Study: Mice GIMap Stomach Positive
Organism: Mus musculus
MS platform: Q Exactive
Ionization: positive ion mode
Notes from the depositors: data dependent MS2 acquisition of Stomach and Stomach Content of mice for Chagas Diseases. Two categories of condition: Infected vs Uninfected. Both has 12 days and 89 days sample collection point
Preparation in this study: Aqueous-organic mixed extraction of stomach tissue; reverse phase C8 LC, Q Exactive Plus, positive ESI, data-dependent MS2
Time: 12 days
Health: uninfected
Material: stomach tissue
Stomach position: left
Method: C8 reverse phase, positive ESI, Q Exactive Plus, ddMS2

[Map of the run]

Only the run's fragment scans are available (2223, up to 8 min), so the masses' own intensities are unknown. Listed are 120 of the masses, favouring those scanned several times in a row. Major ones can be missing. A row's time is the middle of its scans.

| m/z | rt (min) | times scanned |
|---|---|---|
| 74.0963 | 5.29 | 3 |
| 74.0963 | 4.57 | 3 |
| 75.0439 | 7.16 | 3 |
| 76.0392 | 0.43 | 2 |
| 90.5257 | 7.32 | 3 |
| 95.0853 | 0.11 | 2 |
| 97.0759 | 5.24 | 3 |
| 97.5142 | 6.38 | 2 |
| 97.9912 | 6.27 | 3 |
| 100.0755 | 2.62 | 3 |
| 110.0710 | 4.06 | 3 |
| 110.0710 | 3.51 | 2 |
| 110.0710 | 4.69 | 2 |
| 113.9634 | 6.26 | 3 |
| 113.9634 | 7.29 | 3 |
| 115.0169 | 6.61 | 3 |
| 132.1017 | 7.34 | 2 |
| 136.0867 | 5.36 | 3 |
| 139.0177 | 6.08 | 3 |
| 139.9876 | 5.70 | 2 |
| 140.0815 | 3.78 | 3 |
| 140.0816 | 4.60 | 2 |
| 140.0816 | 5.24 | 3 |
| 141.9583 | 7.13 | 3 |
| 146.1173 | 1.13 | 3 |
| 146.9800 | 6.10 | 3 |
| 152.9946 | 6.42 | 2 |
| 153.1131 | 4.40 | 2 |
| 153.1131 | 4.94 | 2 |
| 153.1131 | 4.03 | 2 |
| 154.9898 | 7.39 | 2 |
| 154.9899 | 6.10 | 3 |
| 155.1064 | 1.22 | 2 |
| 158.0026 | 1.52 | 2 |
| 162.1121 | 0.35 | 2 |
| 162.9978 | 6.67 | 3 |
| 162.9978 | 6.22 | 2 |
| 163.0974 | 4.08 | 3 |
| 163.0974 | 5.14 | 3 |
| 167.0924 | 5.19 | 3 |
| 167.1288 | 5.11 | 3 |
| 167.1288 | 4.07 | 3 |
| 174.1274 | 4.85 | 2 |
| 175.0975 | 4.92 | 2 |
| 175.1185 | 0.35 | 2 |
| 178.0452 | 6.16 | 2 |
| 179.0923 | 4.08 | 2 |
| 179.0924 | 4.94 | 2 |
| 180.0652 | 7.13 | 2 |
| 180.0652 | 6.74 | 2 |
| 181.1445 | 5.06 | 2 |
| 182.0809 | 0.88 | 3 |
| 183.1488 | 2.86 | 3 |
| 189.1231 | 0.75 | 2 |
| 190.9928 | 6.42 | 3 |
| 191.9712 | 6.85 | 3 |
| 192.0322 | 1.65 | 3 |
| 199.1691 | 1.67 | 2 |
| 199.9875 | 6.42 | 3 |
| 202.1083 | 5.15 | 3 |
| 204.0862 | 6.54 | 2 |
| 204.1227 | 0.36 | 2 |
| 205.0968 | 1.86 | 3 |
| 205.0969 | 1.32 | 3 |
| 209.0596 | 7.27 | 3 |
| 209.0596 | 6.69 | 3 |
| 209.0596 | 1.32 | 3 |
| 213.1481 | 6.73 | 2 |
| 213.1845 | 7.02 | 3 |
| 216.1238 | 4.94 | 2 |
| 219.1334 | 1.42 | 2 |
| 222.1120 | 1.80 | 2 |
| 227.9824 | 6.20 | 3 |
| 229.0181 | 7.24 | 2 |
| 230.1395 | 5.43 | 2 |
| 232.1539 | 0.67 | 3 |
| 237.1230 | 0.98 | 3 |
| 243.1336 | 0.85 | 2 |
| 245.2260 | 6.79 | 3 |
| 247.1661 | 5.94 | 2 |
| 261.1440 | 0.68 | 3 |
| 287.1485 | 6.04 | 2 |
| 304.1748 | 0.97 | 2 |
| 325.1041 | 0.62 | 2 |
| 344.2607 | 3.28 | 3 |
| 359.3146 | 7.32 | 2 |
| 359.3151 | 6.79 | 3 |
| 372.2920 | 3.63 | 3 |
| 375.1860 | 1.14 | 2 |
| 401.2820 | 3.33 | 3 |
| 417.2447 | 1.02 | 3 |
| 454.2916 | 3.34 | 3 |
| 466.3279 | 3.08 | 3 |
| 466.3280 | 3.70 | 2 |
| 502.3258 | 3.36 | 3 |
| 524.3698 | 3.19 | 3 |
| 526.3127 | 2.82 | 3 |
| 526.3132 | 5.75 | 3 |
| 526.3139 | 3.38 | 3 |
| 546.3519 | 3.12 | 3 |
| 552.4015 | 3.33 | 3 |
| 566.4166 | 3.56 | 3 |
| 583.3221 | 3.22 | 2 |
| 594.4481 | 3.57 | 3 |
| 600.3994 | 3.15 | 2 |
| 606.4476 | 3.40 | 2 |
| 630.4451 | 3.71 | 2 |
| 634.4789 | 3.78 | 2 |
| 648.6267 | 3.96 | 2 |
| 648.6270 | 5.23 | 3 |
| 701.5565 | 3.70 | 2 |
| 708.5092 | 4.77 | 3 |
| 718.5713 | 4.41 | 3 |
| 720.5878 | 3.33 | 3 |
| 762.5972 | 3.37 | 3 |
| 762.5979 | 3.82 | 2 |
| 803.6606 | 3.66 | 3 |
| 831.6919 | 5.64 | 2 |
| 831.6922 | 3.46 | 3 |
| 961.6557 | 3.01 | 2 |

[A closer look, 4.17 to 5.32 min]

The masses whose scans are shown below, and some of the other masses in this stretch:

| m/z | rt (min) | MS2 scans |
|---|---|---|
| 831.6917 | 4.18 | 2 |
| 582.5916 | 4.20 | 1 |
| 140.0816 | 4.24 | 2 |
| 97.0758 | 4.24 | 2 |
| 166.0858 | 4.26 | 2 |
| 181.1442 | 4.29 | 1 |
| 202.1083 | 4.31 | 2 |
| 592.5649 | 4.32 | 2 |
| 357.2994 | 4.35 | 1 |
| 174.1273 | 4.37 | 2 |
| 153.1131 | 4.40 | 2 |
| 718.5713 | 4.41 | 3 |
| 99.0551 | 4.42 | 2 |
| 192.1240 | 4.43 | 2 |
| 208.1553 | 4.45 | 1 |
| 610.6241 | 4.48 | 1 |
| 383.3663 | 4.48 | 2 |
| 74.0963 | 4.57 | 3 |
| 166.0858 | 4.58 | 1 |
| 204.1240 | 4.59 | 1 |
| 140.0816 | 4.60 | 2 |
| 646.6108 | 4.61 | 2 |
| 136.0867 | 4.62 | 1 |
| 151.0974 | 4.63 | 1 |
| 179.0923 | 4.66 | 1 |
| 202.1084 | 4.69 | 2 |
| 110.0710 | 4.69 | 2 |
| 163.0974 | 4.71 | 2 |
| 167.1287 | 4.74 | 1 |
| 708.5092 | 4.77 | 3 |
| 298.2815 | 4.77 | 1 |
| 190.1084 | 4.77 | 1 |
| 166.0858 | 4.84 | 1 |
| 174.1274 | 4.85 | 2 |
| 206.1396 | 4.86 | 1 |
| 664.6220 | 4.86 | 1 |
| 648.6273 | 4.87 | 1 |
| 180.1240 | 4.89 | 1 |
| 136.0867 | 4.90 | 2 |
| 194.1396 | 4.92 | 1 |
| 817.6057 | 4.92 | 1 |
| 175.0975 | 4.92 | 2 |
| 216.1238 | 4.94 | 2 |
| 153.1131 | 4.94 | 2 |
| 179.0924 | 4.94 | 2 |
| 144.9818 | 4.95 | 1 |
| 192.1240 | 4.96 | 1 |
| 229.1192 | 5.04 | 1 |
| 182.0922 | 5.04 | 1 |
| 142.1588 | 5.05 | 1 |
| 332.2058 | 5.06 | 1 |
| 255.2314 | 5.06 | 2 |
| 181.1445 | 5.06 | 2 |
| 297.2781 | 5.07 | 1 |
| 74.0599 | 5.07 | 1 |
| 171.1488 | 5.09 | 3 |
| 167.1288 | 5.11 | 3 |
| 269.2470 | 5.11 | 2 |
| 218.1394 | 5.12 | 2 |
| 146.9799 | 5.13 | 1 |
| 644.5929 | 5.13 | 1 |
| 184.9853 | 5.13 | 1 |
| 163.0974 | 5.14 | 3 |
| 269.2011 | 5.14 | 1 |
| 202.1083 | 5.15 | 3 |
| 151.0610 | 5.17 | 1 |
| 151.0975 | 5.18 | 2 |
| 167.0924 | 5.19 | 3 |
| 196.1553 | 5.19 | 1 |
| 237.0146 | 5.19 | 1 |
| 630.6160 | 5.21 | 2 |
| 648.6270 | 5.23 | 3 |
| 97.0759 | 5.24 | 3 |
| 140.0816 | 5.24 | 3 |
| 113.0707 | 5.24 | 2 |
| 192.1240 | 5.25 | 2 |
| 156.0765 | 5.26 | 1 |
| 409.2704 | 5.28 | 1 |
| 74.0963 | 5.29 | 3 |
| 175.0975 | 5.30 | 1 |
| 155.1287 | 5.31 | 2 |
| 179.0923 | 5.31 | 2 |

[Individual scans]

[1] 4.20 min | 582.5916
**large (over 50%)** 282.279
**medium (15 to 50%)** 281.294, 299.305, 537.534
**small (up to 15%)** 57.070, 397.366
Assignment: Tentatively N-[2-(hexadecanoylamino)ethyl]octadecanamide, CCCCCCCCCCCCCCCCCC(=O)NCCNC(=O)CCCCCCCCCCCCCCC or a related isomer (C36H72N2O2, [M+NH4]+).
Peak formulas, by exact mass:
  537.534 = C34H69N2O2+ loss of C2H7N
  299.305 = C18H39N2O+
  282.279 = C18H36NO+
  281.294 = C18H37N2+
  57.070 = C4H9+

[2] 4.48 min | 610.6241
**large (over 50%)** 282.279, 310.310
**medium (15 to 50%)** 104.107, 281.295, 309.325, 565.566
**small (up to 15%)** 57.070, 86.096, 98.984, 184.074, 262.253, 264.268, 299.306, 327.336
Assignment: Ranked ion formulas (unconfirmed): C38H80N3O2+ 0.13. Precursor loses C2H7N to 565.566. Small ions: 104.107 C5H14NO+, 86.096 C5H12N+, 57.070 C4H9+. Commonly read as 104.107 (choline), though other structures fit.

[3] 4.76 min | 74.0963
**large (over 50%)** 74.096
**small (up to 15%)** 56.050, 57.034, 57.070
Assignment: Best ion formula, uncertain: C4H12N+.

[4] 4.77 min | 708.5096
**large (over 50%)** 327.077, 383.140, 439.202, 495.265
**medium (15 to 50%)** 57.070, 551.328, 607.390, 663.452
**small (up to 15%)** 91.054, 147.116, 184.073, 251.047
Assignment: Precursor loses C2H7N to 663.452. Small ions: 147.116 C11H15+, 57.070 C4H9+.

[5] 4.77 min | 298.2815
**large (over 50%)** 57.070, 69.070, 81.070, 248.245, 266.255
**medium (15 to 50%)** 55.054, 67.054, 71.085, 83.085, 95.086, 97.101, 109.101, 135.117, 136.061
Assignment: The ion is C19H37O2+. The selected precursor is its M+1 isotope peak.

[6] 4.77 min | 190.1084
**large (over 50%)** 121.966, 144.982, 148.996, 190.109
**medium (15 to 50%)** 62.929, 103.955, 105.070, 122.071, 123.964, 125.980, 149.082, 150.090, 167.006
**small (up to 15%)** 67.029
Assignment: The ion is C9H12N5+. This ion alone may not settle the call. Some main peaks are unassigned, so the spectrum may be mixed.

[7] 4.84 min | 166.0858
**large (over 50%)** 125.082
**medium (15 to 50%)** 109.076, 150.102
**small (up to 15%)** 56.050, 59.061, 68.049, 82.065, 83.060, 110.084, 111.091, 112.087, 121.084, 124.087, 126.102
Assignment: The ion is C9H12NO2+. Some main peaks are unassigned, so the spectrum may be mixed.

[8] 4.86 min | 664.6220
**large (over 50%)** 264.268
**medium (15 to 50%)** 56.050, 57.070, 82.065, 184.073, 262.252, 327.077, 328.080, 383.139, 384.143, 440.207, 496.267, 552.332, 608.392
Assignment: Tentatively the lipid Cer 42:2;O3 (C42H81NO4, [M+H]+).
Peak formulas, by exact mass:
  264.268 = C18H34N+
  262.252 = C18H32N+
  82.065 = C5H8N+
  57.070 = C4H9+
  56.050 = C3H6N+

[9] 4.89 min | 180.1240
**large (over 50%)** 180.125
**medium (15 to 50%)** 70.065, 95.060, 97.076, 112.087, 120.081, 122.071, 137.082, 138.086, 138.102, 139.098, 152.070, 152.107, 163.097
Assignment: The ion is C8H14N5+.
Ranked candidates for C8H13N5 [M+H]+:
  Cc1nc(N)nc(NC2(C)CC2)n1: 16%
  something else: 84%
Peak formulas, by exact mass:
  180.125 = C8H14N5+ (precursor)
  163.097 = C8H11N4+ loss of NH3
  139.098 = C6H11N4+ loss of C2H3N
  138.102 = C7H12N3+ loss of CH2N2
  137.082 = C6H9N4+ loss of C2H5N
  122.071 = C6H8N3+ loss of C2H6N2
  112.087 = C5H10N3+ loss of C3H4N2
  97.076 = C5H9N2+ loss of C3H5N3
  95.060 = C5H7N2+ loss of C3H7N3
  70.065 = C4H8N+

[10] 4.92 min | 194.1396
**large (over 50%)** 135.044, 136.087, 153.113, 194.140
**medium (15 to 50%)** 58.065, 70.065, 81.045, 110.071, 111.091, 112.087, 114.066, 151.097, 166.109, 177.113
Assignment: Best ion formula, uncertain: C9H16N5+.
Peak formulas, by exact mass:
  194.140 = C9H16N5+ (precursor)
  166.109 = C7H12N5+ loss of C2H4
  153.113 = C7H13N4+ loss of C2H3N
  151.097 = C7H11N4+ loss of C2H5N
  136.087 = C7H10N3+ loss of C2H6N2
  112.087 = C5H10N3+ loss of C4H6N2
  111.091 = C6H11N2+ loss of C3H5N3
  110.071 = C5H8N3+ loss of C4H8N2
  81.045 = C4H5N2+
  70.065 = C4H8N+
  58.065 = C3H8N+

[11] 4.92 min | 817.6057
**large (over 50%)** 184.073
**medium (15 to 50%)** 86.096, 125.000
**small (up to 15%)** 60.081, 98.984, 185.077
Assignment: Best ion formula, uncertain: C44H86N2O9P+. This ion alone may not settle the call.
Peak formulas, by exact mass:
  184.073 = C5H15NO4P+
  125.000 = C2H6O4P+
  98.984 = H4O4P+
  86.096 = C5H12N+
  60.081 = C3H10N+

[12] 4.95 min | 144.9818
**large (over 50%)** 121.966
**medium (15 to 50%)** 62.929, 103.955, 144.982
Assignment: Likely inorganic or metal-containing ion.

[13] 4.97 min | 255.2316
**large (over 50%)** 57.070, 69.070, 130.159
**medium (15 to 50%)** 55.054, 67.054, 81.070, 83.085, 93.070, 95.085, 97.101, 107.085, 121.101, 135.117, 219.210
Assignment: The ion is C16H31O2+. Class: Fatty Acyls.
Peak formulas, by exact mass:
  219.210 = C16H27+ loss of 2 H2O
  135.117 = C10H15+
  121.101 = C9H13+
  107.085 = C8H11+
  97.101 = C7H13+
  95.085 = C7H11+
  93.070 = C7H9+
  83.085 = C6H11+
  81.070 = C6H9+
  69.070 = C5H9+
  67.054 = C5H7+
  57.070 = C4H9+
  55.054 = C4H7+

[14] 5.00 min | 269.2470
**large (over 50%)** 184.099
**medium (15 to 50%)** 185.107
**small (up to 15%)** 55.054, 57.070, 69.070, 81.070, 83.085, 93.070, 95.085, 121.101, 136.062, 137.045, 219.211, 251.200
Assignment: The ion is C17H33O2+. Some main peaks are unassigned, so the spectrum may be mixed.

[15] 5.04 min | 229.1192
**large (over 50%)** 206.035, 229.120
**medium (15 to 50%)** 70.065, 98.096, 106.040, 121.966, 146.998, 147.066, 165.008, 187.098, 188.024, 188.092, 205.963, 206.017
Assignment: Best ion formula, uncertain: C11H13N6+. The call may need more than this one scan.

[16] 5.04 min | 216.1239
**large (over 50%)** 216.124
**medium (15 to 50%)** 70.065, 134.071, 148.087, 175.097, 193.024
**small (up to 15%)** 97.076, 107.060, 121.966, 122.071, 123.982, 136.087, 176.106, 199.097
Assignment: Best ion formula, uncertain: C11H14N5+.
Peak formulas, by exact mass:
  216.124 = C11H14N5+ (precursor)
  199.097 = C11H11N4+ loss of NH3
  176.106 = C9H12N4+•
  175.097 = C9H11N4+ loss of C2H3N
  148.087 = C8H10N3+ loss of C3H4N2
  136.087 = C7H10N3+ loss of C4H4N2
  134.071 = C7H8N3+ loss of C4H6N2
  122.071 = C6H8N3+ loss of C5H6N2
  107.060 = C6H7N2+
  97.076 = C5H9N2+
  70.065 = C4H8N+

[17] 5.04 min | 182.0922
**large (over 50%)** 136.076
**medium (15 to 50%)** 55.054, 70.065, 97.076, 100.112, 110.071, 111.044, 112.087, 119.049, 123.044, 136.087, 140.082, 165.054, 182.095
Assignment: Best ion formula, uncertain: C8H12N3O2+.
Ranked candidates for C8H11N3O2 [M+H]+:
  CC(=O)C(=O)NCCc1cnc[nH]1 (in silico): 11%
  something else: 89%
Peak formulas, by exact mass:
  140.082 = C6H10N3O+ loss of C2H2O
  136.087 = C7H10N3+ loss of CH2O2
  123.044 = C7H7O2+ loss of CH5N3
  112.087 = C5H10N3+ loss of C3H2O2
  111.044 = C6H7O2+ loss of C2H5N3
  110.071 = C5H8N3+ loss of C3H4O2
  97.076 = C5H9N2+ loss of C3H3NO2
  70.065 = C4H8N+
  55.054 = C4H7+

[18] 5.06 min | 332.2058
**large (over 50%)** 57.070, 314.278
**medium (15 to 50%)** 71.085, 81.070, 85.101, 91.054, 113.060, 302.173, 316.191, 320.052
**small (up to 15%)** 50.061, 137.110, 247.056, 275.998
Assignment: Best ion formula, uncertain: C16H30NO6+. A better scan would help confirm this.

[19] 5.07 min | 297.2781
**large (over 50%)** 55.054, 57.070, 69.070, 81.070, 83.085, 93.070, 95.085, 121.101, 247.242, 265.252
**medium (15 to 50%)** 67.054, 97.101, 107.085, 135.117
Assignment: Tentatively the lipid FA 18:1 methyl ester (C19H36O2, [M+H]+).
Peak formulas, by exact mass:
  265.252 = C18H33O+ loss of CH4O
  247.242 = C18H31+
  135.117 = C10H15+
  121.101 = C9H13+
  107.085 = C8H11+
  97.101 = C7H13+
  95.085 = C7H11+
  93.070 = C7H9+
  83.085 = C6H11+
  81.070 = C6H9+
  69.070 = C5H9+
  67.054 = C5H7+
  57.070 = C4H9+
  55.054 = C4H7+

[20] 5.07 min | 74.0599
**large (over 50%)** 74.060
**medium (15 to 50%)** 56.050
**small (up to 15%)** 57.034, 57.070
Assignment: Tentatively Aminoacetone, CC(=O)CN (C3H7NO, [M+H]+).
Ranked candidates for C3H7NO [M+H]+:
  Aminoacetone, CC(=O)CN: 52%
  something else: 48%
Peak formulas, by exact mass:
  74.060 = C3H8NO+ (precursor)
  57.034 = C3H5O+ loss of NH3
  56.050 = C3H6N+ loss of H2O

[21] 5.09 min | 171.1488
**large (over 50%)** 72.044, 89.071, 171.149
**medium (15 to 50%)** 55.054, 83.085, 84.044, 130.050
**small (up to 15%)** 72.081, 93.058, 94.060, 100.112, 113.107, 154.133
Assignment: C9H19N2O+; most likely C9H18N2O as [M+H]+. No structure assigned.
Peak formulas, by exact mass:
  171.149 = C9H19N2O+ (precursor)
  113.107 = C6H13N2+ loss of C3H6O
  100.112 = C6H14N+ loss of C3H5NO
  89.071 = C3H9N2O+ loss of C6H10
  84.044 = C4H6NO+ loss of C5H13N
  83.085 = C6H11+ loss of C3H8N2O
  72.081 = C4H10N+ loss of C5H9NO
  72.044 = C3H6NO+ loss of C6H13N
  55.054 = C4H7+

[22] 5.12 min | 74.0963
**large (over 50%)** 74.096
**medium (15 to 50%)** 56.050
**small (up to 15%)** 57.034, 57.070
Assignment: Best ion formula, uncertain: C4H12N+.

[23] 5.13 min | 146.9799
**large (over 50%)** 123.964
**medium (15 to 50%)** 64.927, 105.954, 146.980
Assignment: Likely inorganic or metal-containing ion.

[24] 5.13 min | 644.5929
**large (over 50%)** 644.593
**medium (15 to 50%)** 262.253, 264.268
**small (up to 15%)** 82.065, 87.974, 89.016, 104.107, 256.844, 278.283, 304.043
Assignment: Probably Cer 40:1;O2, C40H79NO3, as [M+Na]+. This ion alone may not settle the call.
Peak formulas, by exact mass:
  644.593 = C40H79NNaO3+ (precursor)
  278.283 = C19H36N+
  264.268 = C18H34N+
  262.253 = C18H32N+
  104.107 = C5H14NO+
  82.065 = C5H8N+

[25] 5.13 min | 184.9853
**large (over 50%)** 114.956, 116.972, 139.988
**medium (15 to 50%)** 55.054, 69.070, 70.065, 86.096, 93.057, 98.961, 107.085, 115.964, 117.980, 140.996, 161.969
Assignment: Likely inorganic or metal-containing ion.

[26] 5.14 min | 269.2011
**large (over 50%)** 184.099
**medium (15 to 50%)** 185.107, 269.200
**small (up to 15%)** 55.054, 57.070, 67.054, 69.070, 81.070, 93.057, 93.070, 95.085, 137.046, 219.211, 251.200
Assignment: [M+H]+ of C18H24N2, probably 6PPD, CC(C)CC(C)Nc1ccc(Nc2ccccc2)cc1. Class: Organonitrogen compounds.
Ranked candidates for C18H24N2 [M+H]+:
  6PPD, CC(C)CC(C)Nc1ccc(Nc2ccccc2)cc1: 81%
  something else: 19%
Peak formulas, by exact mass:
  269.200 = C18H25N2+ (precursor)
  185.107 = C12H13N2+ loss of C6H12
  184.099 = C12H12N2+•
  95.085 = C7H11+
  93.070 = C7H9+
  81.070 = C6H9+
  69.070 = C5H9+
  67.054 = C5H7+
  57.070 = C4H9+ (*CC(C)C)
  55.054 = C4H7+

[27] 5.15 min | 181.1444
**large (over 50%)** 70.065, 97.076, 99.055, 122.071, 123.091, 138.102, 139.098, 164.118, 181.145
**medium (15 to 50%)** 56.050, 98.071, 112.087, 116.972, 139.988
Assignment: Best ion formula, uncertain: C9H17N4+.
Peak formulas, by exact mass:
  181.145 = C9H17N4+ (precursor)
  164.118 = C9H14N3+ loss of NH3
  139.098 = C6H11N4+ loss of C3H6
  138.102 = C7H12N3+ loss of C2H5N
  123.091 = C7H11N2+ loss of C2H6N2
  122.071 = C6H8N3+ loss of C3H9N
  112.087 = C5H10N3+ loss of C4H7N
  98.071 = C4H8N3+ loss of C5H9N
  97.076 = C5H9N2+ loss of C4H8N2
  70.065 = C4H8N+
  56.050 = C3H6N+

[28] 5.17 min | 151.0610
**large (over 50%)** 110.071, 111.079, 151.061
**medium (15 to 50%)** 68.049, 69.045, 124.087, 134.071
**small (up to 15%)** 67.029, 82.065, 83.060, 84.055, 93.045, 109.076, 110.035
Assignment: Best ion formula, uncertain: C6H7N4O+.

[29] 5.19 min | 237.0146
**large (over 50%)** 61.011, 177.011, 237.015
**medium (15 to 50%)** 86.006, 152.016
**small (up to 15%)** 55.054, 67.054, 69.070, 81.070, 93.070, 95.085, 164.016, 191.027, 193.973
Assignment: Tentatively 2-(4,5-dihydro-1,3-thiazol-2-yl)-1,3-benzothiazol-6-ol, Oc1ccc2nc(C3=NCCS3)sc2c1 (C10H8N2OS2, [M+H]+). Class: Benzothiazoles.
Ranked candidates for C10H8N2OS2 [M+H]+:
  2-(4,5-dihydro-1,3-thiazol-2-yl)-1,3-benzothiazol-6-ol, Oc1ccc2nc(C3=NCCS3)sc2c1: 52%
  2-(4,5-dihydro-1,3-thiazol-2-yl)-1,2-benzothiazol-3-one, O=c1c2ccccc2sn1C1=NCCS1: 4%
  2-(4,5-dihydro-1,3-thiazol-2-yl)-1,3-benzothiazol-4-ol, Oc1cccc2sc(C3=NCCS3)nc12: 4%
  something else: 40%
Peak formulas, by exact mass:
  237.015 = C10H9N2OS2+ (precursor)
  191.027 = C9H7N2OS+ loss of CH2S
  177.011 = C8H5N2OS+ loss of C2H4S
  164.016 = C8H6NOS+ loss of C2H3NS
  152.016 = C7H6NOS+ loss of C3H3NS
  86.006 = C3H4NS+
  61.011 = C2H5S+

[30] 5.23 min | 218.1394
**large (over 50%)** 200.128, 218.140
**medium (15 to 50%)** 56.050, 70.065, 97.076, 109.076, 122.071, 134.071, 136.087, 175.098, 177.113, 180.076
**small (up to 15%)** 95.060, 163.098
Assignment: Best ion formula, uncertain: C11H16N5+. A better scan would help confirm this.
Peak formulas, by exact mass:
  218.140 = C11H16N5+ (precursor)
  175.098 = C9H11N4+ loss of C2H5N
  163.098 = C8H11N4+ loss of C3H5N
  136.087 = C7H10N3+ loss of C4H6N2
  134.071 = C7H8N3+ loss of C4H8N2
  122.071 = C6H8N3+ loss of C5H8N2
  109.076 = C6H9N2+
  97.076 = C5H9N2+
  95.060 = C5H7N2+
  70.065 = C4H8N+
  56.050 = C3H6N+

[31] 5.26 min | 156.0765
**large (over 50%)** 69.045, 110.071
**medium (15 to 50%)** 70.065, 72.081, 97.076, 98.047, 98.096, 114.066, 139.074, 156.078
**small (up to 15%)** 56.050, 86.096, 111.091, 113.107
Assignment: C6H10N3O2+; most likely C6H9N3O2 as [M+H]+. No structure assigned.
Ranked candidates for C6H9N3O2 [M+H]+:
  histidine, NC(Cc1c[nH]cn1)C(=O)O: 13%
  3-(1-Pyrazolyl)-alanine, NC(Cn1cccn1)C(=O)O: 7%
  2-(pyrazol-1-ylamino)propanoic acid, CC(Nn1cccn1)C(=O)O: 7%
  something else: 73%
Peak formulas, by exact mass:
  156.078 = C6H10N3O2+ (precursor)
  139.074 = C6H9N3O+•
  114.066 = C4H8N3O+ loss of C2H2O
  110.071 = C5H8N3+ loss of CH2O2
  97.076 = C5H9N2+ loss of CHNO2
  72.081 = C4H10N+ loss of C2N2O2
  70.065 = C4H8N+ loss of C2H2N2O2
  69.045 = C3H5N2+ loss of C3H5NO2
  56.050 = C3H6N+

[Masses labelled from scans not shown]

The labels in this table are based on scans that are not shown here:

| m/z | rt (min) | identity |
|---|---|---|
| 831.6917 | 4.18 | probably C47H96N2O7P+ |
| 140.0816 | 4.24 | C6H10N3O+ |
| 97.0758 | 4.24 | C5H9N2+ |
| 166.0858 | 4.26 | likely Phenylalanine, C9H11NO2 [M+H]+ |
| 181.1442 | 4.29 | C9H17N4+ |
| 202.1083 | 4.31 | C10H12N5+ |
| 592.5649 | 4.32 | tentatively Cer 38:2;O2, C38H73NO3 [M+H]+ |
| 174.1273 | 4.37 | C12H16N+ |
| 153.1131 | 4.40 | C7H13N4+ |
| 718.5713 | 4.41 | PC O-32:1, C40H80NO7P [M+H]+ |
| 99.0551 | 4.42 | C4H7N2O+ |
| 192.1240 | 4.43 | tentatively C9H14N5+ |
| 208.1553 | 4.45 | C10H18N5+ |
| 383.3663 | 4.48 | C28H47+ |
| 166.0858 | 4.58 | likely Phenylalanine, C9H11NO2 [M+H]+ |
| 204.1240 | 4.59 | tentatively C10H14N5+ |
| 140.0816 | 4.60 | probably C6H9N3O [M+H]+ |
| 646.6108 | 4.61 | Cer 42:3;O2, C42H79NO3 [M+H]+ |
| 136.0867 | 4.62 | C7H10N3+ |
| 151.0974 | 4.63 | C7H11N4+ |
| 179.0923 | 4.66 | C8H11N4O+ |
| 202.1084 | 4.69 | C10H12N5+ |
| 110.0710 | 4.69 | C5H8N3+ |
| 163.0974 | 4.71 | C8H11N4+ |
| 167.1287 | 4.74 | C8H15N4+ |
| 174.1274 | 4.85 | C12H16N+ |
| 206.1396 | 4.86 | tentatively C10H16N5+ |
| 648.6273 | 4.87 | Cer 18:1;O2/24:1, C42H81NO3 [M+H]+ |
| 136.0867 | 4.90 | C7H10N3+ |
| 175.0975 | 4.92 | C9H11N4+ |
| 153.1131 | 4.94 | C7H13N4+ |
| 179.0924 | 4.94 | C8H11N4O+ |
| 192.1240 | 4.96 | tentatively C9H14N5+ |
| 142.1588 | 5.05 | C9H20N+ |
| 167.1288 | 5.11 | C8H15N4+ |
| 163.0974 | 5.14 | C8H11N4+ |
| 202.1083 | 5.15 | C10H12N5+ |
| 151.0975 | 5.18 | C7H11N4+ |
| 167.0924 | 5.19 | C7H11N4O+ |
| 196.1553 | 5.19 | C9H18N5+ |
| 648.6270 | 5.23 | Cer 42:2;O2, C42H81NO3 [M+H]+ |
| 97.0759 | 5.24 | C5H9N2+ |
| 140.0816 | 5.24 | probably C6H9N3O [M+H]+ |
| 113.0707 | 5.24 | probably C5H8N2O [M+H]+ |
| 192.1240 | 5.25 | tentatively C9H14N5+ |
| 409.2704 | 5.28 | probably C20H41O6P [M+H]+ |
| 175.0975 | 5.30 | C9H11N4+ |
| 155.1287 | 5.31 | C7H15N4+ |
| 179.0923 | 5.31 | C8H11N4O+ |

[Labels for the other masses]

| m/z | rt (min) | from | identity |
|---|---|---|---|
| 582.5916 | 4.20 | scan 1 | tentatively N-[2-(hexadecanoylamino)ethyl]octadecanamide or an isomer, C36H72N2O2 [M+NH4]+, usually a lab contaminant |
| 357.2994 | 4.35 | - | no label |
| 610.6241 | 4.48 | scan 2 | no label |
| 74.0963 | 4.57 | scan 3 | tentatively C4H12N+ |
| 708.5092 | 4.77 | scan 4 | no label |
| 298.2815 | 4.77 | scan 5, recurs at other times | perhaps an isotope peak of C19H37O2+ (perhaps background, or a peak's tail) |
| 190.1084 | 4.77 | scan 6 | probably C9H12N5+ (the spectrum may be mixed) |
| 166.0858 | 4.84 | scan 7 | probably C9H12NO2+ (the spectrum may be mixed) |
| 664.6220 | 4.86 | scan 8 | tentatively Cer 42:2;O3, C42H81NO4 [M+H]+ |
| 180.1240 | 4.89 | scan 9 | C8H14N5+ |
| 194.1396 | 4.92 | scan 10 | tentatively C9H16N5+ |
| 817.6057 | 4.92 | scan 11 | tentatively C44H86N2O9P+ |
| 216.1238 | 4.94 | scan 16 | tentatively C11H14N5+ |
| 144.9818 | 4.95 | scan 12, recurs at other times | probably an inorganic or metal-containing ion (perhaps background, or a peak's tail) |
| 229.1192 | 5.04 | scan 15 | tentatively C11H13N6+ |
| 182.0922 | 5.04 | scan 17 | tentatively C8H12N3O2+ |
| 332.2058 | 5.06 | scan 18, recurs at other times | tentatively C16H30NO6+ (perhaps background, or a peak's tail) |
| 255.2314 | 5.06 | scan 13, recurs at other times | C16H31O2+ (perhaps background, or a peak's tail) |
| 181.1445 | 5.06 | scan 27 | tentatively C9H17N4+ |
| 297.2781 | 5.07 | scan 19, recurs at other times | tentatively FA 18:1 methyl ester, C19H36O2 [M+H]+ (perhaps background, or a peak's tail) |
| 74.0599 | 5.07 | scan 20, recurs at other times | tentatively Aminoacetone, C3H7NO [M+H]+ (perhaps background, or a peak's tail) |
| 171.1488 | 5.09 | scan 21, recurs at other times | probably C9H18N2O [M+H]+ (perhaps background, or a peak's tail) |
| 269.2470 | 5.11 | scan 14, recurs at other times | probably C17H33O2+ (the spectrum may be mixed) (perhaps background, or a peak's tail) |
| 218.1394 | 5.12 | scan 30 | tentatively C11H16N5+ |
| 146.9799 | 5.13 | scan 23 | probably an inorganic or metal-containing ion |
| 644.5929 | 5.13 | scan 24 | likely Cer 40:1;O2, C40H79NO3 [M+Na]+ |
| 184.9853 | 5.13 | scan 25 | probably an inorganic or metal-containing ion |
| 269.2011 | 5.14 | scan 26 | likely 6PPD, C18H24N2 [M+H]+, usually a lab contaminant |
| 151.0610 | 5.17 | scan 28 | tentatively C6H7N4O+ |
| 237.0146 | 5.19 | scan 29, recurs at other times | tentatively 2-(4,5-dihydro-1,3-thiazol-2-yl)-1,3-benzothiazol-6-ol, C10H8N2OS2 [M+H]+ (perhaps background, or a peak's tail) |
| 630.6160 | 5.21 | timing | probably [M+H-H2O]+ of the molecule that gives 648.6270 (Cer 42:2;O2) |
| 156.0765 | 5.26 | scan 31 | probably C6H9N3O2 [M+H]+ |
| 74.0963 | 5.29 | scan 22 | tentatively C4H12N+ |

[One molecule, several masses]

- At 5.23 min, 2 masses probably come from one molecule, Cer 42:2;O2 (C42H81NO3): 648.6270 [M+H]+ and 630.6160 [M+H-H2O]+.